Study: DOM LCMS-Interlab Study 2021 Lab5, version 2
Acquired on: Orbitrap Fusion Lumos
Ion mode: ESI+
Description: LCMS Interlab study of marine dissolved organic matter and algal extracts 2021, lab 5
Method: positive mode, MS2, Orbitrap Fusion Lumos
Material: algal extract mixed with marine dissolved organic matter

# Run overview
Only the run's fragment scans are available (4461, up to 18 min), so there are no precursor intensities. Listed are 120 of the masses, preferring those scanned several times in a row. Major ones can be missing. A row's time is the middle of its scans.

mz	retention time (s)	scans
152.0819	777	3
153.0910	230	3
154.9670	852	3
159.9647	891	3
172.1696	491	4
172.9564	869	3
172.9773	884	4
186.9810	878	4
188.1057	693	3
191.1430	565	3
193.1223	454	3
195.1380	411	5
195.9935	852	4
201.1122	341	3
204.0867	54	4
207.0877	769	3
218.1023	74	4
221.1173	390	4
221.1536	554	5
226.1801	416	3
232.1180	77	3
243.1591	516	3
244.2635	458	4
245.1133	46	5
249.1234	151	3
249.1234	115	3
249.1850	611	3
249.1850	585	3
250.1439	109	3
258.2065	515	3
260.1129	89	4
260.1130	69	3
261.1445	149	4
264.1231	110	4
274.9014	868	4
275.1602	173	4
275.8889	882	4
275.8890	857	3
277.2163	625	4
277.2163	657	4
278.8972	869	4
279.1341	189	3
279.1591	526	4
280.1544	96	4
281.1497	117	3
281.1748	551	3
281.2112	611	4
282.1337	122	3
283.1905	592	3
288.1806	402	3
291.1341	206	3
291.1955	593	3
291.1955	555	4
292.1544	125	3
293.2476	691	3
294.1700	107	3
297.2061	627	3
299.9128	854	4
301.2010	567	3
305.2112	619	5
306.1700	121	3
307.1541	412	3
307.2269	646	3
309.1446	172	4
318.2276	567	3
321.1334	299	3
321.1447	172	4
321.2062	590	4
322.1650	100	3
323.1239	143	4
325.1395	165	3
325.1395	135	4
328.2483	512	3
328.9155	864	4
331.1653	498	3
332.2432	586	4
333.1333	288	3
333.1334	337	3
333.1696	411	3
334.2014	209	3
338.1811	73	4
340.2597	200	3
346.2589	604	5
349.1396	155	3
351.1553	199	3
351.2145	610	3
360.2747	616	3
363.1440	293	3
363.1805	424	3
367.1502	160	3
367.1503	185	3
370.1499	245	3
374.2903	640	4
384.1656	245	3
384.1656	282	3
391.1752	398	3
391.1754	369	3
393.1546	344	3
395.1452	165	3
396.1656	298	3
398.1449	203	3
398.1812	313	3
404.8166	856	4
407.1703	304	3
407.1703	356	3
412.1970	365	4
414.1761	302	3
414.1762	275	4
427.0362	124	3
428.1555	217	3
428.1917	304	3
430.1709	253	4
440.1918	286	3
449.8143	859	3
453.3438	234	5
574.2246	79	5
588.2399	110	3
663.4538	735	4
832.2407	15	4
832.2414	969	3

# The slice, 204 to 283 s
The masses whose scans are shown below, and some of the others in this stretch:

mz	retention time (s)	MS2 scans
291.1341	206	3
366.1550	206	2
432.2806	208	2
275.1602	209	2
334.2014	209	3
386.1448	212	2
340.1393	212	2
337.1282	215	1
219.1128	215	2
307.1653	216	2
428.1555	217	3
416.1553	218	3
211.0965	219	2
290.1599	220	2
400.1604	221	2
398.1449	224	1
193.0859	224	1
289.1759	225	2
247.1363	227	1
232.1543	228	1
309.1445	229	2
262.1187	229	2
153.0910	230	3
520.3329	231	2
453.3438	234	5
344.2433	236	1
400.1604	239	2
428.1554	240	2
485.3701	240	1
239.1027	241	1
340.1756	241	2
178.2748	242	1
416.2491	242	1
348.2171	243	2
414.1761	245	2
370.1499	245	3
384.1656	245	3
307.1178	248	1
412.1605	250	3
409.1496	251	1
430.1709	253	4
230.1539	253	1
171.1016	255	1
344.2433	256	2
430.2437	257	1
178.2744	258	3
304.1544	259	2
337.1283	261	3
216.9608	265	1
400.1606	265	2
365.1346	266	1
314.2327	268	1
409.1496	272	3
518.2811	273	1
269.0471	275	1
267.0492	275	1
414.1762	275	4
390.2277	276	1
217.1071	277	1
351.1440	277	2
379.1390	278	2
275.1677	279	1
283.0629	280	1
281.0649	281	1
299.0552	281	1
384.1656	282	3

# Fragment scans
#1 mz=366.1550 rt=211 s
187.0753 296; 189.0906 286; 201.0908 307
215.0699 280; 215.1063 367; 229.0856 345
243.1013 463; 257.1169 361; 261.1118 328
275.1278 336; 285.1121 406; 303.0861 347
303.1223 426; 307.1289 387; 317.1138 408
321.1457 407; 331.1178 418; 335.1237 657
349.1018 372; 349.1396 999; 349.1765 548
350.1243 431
The ion is C18H24NO7+. This scan alone may not settle the call. (p = 0.97).
Annotated peaks: 187.0753 = C12H11O2+ | 189.0906 = C12H13O2+ | 201.0908 = C13H13O2+ | 215.0699 = C13H11O3+ | 215.1063 = C14H15O2+ | 229.0856 = C14H13O3+ | 243.1013 = C15H15O3+ | 257.1169 = C16H17O3+ | 261.1118 = C15H17O4+ | 275.1278 = C16H19O4+ | 285.1121 = C17H17O4+ | 303.0861 = C16H15O6+ | 303.1223 = C17H19O5+ | 331.1178 = C18H19O6+

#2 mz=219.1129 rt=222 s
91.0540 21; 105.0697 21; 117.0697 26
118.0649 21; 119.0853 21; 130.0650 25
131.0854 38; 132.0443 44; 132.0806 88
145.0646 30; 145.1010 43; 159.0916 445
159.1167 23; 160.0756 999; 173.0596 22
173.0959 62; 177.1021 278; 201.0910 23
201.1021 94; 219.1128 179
[M+H]+ of C12H14N2O2; a weak lead is N-Acetylserotonin, CC(=O)NCCc1c[nH]c2ccc(O)cc12 or something close to it. (p = 0.53). Likely class: Indoles and derivatives.
Annotated peaks: 132.0443 = C8H6NO+ | 132.0806 = C9H10N+ | 145.1010 = C11H13+ | 159.0916 = C10H11N2+ | 160.0756 = C10H10NO+ | 177.1021 = C10H13N2O+ | 201.1021 = C12H13N2O+ | 219.1128 = precursor
Ranked candidates for C12H14N2O2 [M+H]+: N-Acetylserotonin, CC(=O)NCCc1c[nH]c2ccc(O)cc12 (0.05) | N-[2-(2-oxo-1,3-dihydroindol-3-yl)ethyl]acetamide, CC(=O)NCCC1C(=O)Nc2ccccc21 (0.05) | 1-acetyl-1,2,3,3a,8,8ahexahydropyrrolo[2,3-b]indol-3a-ol, CC(=O)N1CCC2(O)c3ccccc3NC12 (0.04) | other (0.86)

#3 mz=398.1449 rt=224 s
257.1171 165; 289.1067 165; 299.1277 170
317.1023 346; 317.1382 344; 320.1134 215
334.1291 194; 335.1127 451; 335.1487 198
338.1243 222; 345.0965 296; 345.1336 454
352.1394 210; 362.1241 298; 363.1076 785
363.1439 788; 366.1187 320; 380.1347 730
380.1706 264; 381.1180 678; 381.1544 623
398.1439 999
Ion formula probably C18H24NO9+. (p = 0.89).
Annotated peaks: 257.1171 = C16H17O3+ | 289.1067 = C16H17O5+ | 317.1023 = C17H17O6+ | 320.1134 = C16H18NO6+ | 335.1127 = C17H19O7+ | 345.0965 = C18H17O7+ | 352.1394 = C17H22NO7+ | 363.1076 = C18H19O8+ | 366.1187 = C17H20NO8+ | 381.1180 = C18H21O9+ | 398.1439 = precursor

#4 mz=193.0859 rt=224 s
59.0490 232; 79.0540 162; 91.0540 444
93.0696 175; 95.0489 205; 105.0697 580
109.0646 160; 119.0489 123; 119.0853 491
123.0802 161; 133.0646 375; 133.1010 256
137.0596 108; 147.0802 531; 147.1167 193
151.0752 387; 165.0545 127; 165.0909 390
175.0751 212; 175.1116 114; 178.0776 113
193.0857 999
The ion is C11H13O3+. This scan alone may not settle the call. (p = 0.97).
Annotated peaks: 59.0490 = C3H7O+ | 79.0540 = C6H7+ | 91.0540 = C7H7+ | 93.0696 = C7H9+ | 95.0489 = C6H7O+ | 105.0697 = C8H9+ | 109.0646 = C7H9O+ | 119.0489 = C8H7O+ | 119.0853 = C9H11+ | 123.0802 = C8H11O+ | 133.0646 = C9H9O+ | 137.0596 = C8H9O2+ | 147.0802 = C10H11O+ | 151.0752 = C9H11O2+ | 165.0545 = C9H9O3+ | 165.0909 = C10H13O2+ | 175.0751 = C11H11O2+ | 193.0857 = precursor

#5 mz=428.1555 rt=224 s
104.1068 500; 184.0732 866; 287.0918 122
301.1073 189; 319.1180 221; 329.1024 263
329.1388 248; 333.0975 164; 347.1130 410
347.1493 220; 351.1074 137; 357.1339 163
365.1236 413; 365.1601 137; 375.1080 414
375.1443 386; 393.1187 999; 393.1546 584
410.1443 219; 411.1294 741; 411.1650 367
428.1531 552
Precursor loses NH3 to 411.1294, H2O to 410.1443, H2O + NH3 to 393.1187. Small ions: 104.1068 C5H14NO+. Often a marker: 104.1068 (choline); isomers are possible. No confident formula. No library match.

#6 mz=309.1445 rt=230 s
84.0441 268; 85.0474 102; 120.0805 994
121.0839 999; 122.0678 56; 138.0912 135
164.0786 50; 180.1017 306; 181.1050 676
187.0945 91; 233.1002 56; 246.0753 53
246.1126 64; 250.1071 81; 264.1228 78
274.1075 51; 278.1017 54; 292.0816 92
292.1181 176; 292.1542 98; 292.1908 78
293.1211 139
C15H21N2O5+; most likely C15H20N2O5 as [M+H]+. No structure assigned. Some main peaks are unassigned, so the spectrum may be mixed.

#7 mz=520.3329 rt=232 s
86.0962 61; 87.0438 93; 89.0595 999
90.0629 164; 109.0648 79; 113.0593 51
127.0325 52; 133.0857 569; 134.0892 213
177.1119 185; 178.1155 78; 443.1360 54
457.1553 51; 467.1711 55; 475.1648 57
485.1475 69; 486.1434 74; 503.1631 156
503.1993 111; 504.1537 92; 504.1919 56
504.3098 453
[M+NH4]+ of C22H46O12, probably undecaethylene glycol, OCCOCCOCCOCCOCCOCCOCCOCCOCCOCCOCCO. (p = 0.83). Likely class: Organooxygen compounds.
Annotated peaks: 87.0438 = C4H7O2+ | 89.0595 = C4H9O2+ (*CCOCCO) | 109.0648 = C7H9O+ | 113.0593 = C6H9O2+ | 133.0857 = C6H13O3+ (*CCOCCOCCO) | 177.1119 = C8H17O4+ (*CCOCCOCCOCCO)
Ranked candidates for C22H46O12 [M+NH4]+: undecaethylene glycol, OCCOCCOCCOCCOCCOCCOCCOCCOCCOCCOCCO (0.83) | CCOC(O)COCCOCCOCCOCCOCCOCCOCCOCCOCCO (0.05) | other (0.12)

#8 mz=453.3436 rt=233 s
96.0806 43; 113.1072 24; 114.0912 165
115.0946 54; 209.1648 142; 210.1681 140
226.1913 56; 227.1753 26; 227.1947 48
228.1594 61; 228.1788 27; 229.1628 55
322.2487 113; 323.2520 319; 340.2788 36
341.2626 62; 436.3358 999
Ion formula probably C24H45N4O4+. Some main peaks are unassigned, so the spectrum may be mixed.

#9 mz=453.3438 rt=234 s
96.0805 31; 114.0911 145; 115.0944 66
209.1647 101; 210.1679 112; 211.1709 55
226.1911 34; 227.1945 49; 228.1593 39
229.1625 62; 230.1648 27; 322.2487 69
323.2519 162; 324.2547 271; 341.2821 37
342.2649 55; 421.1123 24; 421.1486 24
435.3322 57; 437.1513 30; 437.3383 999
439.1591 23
The ion is C24H45N4O4+. This scan alone may not settle the call. Some main peaks are unassigned, so the spectrum may be mixed.

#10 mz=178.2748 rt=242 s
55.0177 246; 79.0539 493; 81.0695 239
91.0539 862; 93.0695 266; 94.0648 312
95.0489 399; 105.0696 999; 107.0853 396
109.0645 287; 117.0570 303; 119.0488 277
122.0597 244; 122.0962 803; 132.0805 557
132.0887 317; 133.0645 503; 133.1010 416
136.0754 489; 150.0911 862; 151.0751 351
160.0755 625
No confident formula. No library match.

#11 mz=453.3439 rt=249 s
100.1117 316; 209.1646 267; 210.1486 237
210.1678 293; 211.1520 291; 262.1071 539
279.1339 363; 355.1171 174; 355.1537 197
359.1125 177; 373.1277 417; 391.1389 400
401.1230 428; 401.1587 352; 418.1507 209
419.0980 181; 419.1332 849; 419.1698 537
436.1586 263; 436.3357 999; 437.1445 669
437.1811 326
The ion is C24H45N4O4+. This scan alone may not settle the call. Some main peaks are unassigned, so the spectrum may be mixed.

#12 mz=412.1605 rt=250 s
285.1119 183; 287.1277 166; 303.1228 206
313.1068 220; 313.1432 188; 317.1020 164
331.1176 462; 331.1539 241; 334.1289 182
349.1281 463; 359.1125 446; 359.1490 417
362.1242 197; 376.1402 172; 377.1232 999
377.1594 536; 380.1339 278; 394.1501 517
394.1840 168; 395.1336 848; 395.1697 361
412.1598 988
Ion formula probably C19H26NO9+. (p = 0.76).
Annotated peaks: 285.1119 = C17H17O4+ | 287.1277 = C17H19O4+ | 303.1228 = C17H19O5+ | 313.1068 = C18H17O5+ | 317.1020 = C17H17O6+ | 331.1176 = C18H19O6+ | 334.1289 = C17H20NO6+ | 349.1281 = C18H21O7+ | 359.1125 = C19H19O7+ | 377.1232 = C19H21O8+ | 380.1339 = C18H22NO8+ | 394.1501 = C19H24NO8+ | 395.1336 = C19H23O9+ | 412.1598 = precursor

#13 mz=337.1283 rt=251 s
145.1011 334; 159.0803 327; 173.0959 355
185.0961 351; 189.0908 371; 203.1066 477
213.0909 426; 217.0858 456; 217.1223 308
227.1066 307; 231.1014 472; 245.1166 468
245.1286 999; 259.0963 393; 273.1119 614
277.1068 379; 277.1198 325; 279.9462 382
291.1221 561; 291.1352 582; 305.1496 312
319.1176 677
C17H21O7+; most likely C17H20O7 as [M+H]+. No structure assigned. (p = 0.84).
Annotated peaks: 145.1011 = C11H13+ | 159.0803 = C11H11O+ | 173.0959 = C12H13O+ | 185.0961 = C13H13O+ | 189.0908 = C12H13O2+ | 203.1066 = C13H15O2+ | 213.0909 = C14H13O2+ | 217.0858 = C13H13O3+ | 217.1223 = C14H17O2+ | 227.1066 = C15H15O2+ | 231.1014 = C14H15O3+ | 245.1166 = C15H17O3+ | 259.0963 = C15H15O4+ | 273.1119 = C16H17O4+ | 277.1068 = C15H17O5+ | 291.1221 = C16H19O5+ | 319.1176 = C17H19O6+

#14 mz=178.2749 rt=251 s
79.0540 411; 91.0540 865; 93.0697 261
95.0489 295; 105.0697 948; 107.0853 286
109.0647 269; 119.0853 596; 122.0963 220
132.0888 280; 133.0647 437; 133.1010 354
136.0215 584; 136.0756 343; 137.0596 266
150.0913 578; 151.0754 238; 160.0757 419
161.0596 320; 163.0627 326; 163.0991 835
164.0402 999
No confident formula. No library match.

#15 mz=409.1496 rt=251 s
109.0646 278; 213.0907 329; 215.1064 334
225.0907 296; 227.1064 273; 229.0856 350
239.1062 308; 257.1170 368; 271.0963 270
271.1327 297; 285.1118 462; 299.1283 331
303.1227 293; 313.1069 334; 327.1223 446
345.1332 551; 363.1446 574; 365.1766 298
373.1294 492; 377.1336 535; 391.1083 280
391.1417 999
Precursor loses CH2O2 to 363.1446, CH2O2 + H2O to 345.1332, C6H12O6 to 229.0856. Small ions: 109.0646 C7H9O+. No confident formula. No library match.

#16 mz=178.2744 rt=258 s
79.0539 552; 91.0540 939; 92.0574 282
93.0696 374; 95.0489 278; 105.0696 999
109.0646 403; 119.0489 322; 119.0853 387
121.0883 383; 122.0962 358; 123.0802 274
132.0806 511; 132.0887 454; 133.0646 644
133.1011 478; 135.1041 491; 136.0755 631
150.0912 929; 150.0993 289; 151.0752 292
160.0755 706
No confident formula. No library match.

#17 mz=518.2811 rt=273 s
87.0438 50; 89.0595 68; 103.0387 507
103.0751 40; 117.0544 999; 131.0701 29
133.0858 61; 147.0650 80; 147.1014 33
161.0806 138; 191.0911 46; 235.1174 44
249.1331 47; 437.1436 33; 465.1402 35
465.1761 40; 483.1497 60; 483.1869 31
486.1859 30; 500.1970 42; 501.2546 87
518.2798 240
Tentatively COC(=O)COCCOCCOCCOCCOCCOCCOCCOCCOCC(=O)O (C21H40O13, [M+NH4]+). (p = 0.64). Likely class: Carboxylic acids and derivatives.
Annotated peaks: 87.0438 = C4H7O2+ | 89.0595 = C4H9O2+ | 103.0387 = C4H7O3+ | 103.0751 = C5H11O2+ | 117.0544 = C5H9O3+ | 133.0858 = C6H13O3+ | 147.0650 = C6H11O4+ | 161.0806 = C7H13O4+ | 191.0911 = C8H15O5+ | 235.1174 = C10H19O6+ | 249.1331 = C11H21O6+ | 501.2546 = C21H41O13+ | 518.2798 = precursor
Ranked candidates for C21H40O13 [M+NH4]+: COC(=O)COCCOCCOCCOCCOCCOCCOCCOCCOCC(=O)O (0.64) | other (0.36)

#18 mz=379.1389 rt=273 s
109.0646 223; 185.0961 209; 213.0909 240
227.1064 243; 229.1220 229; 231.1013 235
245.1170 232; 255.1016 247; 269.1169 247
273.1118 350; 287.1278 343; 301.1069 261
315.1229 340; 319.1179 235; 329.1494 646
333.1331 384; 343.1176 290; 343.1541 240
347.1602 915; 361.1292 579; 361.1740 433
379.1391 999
Ion formula probably C19H23O8+. (p = 0.88).
Annotated peaks: 109.0646 = C7H9O+ | 185.0961 = C13H13O+ | 213.0909 = C14H13O2+ | 227.1064 = C15H15O2+ | 229.1220 = C15H17O2+ | 231.1013 = C14H15O3+ | 245.1170 = C15H17O3+ | 255.1016 = C16H15O3+ | 269.1169 = C17H17O3+ | 273.1118 = C16H17O4+ | 287.1278 = C17H19O4+ | 301.1069 = C17H17O5+ | 315.1229 = C18H19O5+ | 319.1179 = C17H19O6+ | 333.1331 = C18H21O6+ | 343.1176 = C19H19O6+ | 379.1391 = precursor

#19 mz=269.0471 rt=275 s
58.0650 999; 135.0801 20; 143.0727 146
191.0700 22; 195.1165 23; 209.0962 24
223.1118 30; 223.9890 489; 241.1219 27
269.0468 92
Precursor loses C2H7N to 223.9890. Small ions: 58.0650 C3H8N+. Tentative formulas, best first: C15H10ClN2O+ 0.46. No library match.

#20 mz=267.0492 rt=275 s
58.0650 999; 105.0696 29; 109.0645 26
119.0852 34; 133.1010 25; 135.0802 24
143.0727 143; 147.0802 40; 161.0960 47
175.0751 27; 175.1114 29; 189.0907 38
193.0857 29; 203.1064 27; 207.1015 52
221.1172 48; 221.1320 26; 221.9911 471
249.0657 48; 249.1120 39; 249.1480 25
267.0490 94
[M+H]+ of C12H15BrN2; a weak lead is 5-Bromo-DMT, CN(C)CCc1c[nH]c2ccc(Br)cc12 or something close to it. (p = 0.51). Likely class: Indoles and derivatives.
Annotated peaks: 58.0650 = C3H8N+ | 143.0727 = C10H9N+• | 221.9911 = C10H9BrN+ | 267.0490 = precursor
Ranked candidates for C12H15BrN2 [M+H]+: 5-Bromo-DMT, CN(C)CCc1c[nH]c2ccc(Br)cc12 (0.35) | 2-(6-bromo-1H-indol-3-yl)-N,N-dimethylethanamine, CN(C)CCc1c[nH]c2cc(Br)ccc12 (0.05) | other (0.60)

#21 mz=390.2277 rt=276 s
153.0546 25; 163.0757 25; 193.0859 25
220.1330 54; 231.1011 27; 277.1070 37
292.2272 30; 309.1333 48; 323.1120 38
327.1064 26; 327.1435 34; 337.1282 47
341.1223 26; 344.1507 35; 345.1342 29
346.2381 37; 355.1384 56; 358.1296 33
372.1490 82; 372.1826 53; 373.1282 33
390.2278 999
Ion formula probably C22H32NO5+.

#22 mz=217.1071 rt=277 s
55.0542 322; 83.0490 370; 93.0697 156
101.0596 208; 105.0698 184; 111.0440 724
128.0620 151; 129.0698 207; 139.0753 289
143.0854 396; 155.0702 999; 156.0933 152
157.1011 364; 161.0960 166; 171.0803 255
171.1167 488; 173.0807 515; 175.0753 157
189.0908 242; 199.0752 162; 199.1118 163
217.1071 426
C10H17O5+; most likely C10H16O5 as [M+H]+. No structure assigned. (p = 0.73).
Annotated peaks: 55.0542 = C4H7+ | 83.0490 = C5H7O+ | 93.0697 = C7H9+ | 101.0596 = C5H9O2+ | 105.0698 = C8H9+ | 111.0440 = C6H7O2+ | 128.0620 = C10H8+• | 139.0753 = C8H11O2+ | 155.0702 = C8H11O3+ | 173.0807 = C8H13O4+ | 217.1071 = precursor

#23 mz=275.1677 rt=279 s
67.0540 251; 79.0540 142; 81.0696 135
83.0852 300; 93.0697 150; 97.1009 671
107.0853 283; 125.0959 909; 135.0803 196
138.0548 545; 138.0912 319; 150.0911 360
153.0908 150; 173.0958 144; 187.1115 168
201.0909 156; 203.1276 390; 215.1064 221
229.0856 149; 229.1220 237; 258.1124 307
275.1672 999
Small ions: 125.0959 C8H13O+, 97.1009 C7H13+, 83.0852 C6H11+, 81.0696 C6H9+, 67.0540 C5H7+. No confident formula. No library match.

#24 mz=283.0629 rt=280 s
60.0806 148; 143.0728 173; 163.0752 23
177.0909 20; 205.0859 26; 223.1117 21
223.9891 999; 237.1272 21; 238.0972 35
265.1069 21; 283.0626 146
Precursor loses C3H9N to 223.9891. Small ions: 60.0806 C3H10N+. Tentative formulas, best first: C16H12ClN2O+ 0.46. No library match.

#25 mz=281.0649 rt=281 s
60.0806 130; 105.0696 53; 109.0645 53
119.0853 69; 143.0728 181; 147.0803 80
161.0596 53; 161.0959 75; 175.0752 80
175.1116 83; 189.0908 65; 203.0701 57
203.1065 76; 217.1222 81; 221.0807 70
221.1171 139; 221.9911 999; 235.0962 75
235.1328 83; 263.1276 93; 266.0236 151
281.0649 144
C13H18BrN2+; most likely C13H18BrN2 as [M]+. No structure assigned. (p = 0.81).
Annotated peaks: 60.0806 = C3H10N+ | 105.0696 = C8H9+ | 119.0853 = C9H11+ | 143.0728 = C10H9N+• | 221.9911 = C10H9BrN+ | 281.0649 = precursor
Ranked candidates for C13H18BrN2 [M]+: 2-(5-bromo-1H-indol-3-yl)ethyl-trimethylazanium, C[N+](C)(C)CCc1c[nH]c2ccc(Br)cc12 (0.16) | C[N+](C)(C)CCc1c[nH]c2cc(Br)ccc12 (in silico) (0.05) | other (0.79)

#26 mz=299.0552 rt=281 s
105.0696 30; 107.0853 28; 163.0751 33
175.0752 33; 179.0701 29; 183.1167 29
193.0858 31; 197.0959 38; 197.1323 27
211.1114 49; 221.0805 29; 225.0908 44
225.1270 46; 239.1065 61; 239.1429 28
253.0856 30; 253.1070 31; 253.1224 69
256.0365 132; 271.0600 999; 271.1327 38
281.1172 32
C16H11O6+; most likely C16H10O6 as [M+H]+. No structure assigned. (p = 0.84).
Annotated peaks: 256.0365 = C14H8O5+• | 271.0600 = C15H11O5+

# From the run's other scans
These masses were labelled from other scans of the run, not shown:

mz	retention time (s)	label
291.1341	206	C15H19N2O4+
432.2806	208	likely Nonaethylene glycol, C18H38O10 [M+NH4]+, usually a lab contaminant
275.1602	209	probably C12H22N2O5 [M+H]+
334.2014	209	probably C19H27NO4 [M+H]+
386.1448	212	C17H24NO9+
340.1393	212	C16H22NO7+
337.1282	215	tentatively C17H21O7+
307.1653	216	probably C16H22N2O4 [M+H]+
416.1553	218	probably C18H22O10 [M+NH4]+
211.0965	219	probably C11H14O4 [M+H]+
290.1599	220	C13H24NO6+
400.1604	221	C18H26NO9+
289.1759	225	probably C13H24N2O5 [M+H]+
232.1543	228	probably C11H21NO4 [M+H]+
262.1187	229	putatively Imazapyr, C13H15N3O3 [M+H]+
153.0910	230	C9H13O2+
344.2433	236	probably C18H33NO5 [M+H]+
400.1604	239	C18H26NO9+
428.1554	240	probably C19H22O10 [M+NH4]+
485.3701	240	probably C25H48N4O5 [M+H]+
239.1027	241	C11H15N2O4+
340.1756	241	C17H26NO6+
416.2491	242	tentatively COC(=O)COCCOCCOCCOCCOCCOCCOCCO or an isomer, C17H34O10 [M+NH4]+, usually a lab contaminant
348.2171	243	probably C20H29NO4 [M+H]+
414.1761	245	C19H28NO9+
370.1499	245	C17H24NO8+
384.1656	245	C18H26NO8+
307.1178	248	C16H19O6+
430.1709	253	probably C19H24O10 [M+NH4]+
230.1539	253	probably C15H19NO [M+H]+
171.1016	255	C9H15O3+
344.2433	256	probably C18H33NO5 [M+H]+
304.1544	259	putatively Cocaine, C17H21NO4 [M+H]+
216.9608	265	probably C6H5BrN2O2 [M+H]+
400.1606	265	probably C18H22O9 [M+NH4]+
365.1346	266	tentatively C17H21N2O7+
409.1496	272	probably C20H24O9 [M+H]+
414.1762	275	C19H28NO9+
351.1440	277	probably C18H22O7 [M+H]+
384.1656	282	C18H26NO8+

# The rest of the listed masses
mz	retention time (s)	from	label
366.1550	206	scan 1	probably C18H24NO7+
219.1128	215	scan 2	tentatively N-Acetylserotonin or an isomer, C12H14N2O2 [M+H]+
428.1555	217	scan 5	not assigned
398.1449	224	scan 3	tentatively C18H24NO9+
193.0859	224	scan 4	probably C11H13O3+
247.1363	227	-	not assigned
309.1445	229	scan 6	probably C15H20N2O5 [M+H]+ (the spectrum may be mixed)
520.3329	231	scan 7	likely undecaethylene glycol, C22H46O12 [M+NH4]+, usually a lab contaminant
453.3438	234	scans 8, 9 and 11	tentatively C24H45N4O4+ (the spectrum may be mixed)
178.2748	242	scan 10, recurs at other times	not assigned (perhaps background, or a peak's tail)
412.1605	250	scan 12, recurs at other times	tentatively C19H26NO9+ (perhaps background, or a peak's tail)
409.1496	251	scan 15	not assigned
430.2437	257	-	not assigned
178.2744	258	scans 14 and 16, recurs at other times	not assigned (perhaps background, or a peak's tail)
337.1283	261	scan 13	probably C17H20O7 [M+H]+
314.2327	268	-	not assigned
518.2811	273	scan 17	tentatively COC(=O)COCCOCCOCCOCCOCCOCCOCCOCCOCC(=O)O, C21H40O13 [M+NH4]+, usually a lab contaminant
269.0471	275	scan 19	not assigned
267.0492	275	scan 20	tentatively 5-Bromo-DMT or an isomer, C12H15BrN2 [M+H]+
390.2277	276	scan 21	tentatively C22H32NO5+
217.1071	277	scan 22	probably C10H16O5 [M+H]+
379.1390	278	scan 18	tentatively C19H23O8+
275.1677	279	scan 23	not assigned
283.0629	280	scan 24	not assigned
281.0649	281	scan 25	probably C13H18BrN2 [M]+
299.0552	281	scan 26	probably C16H10O6 [M+H]+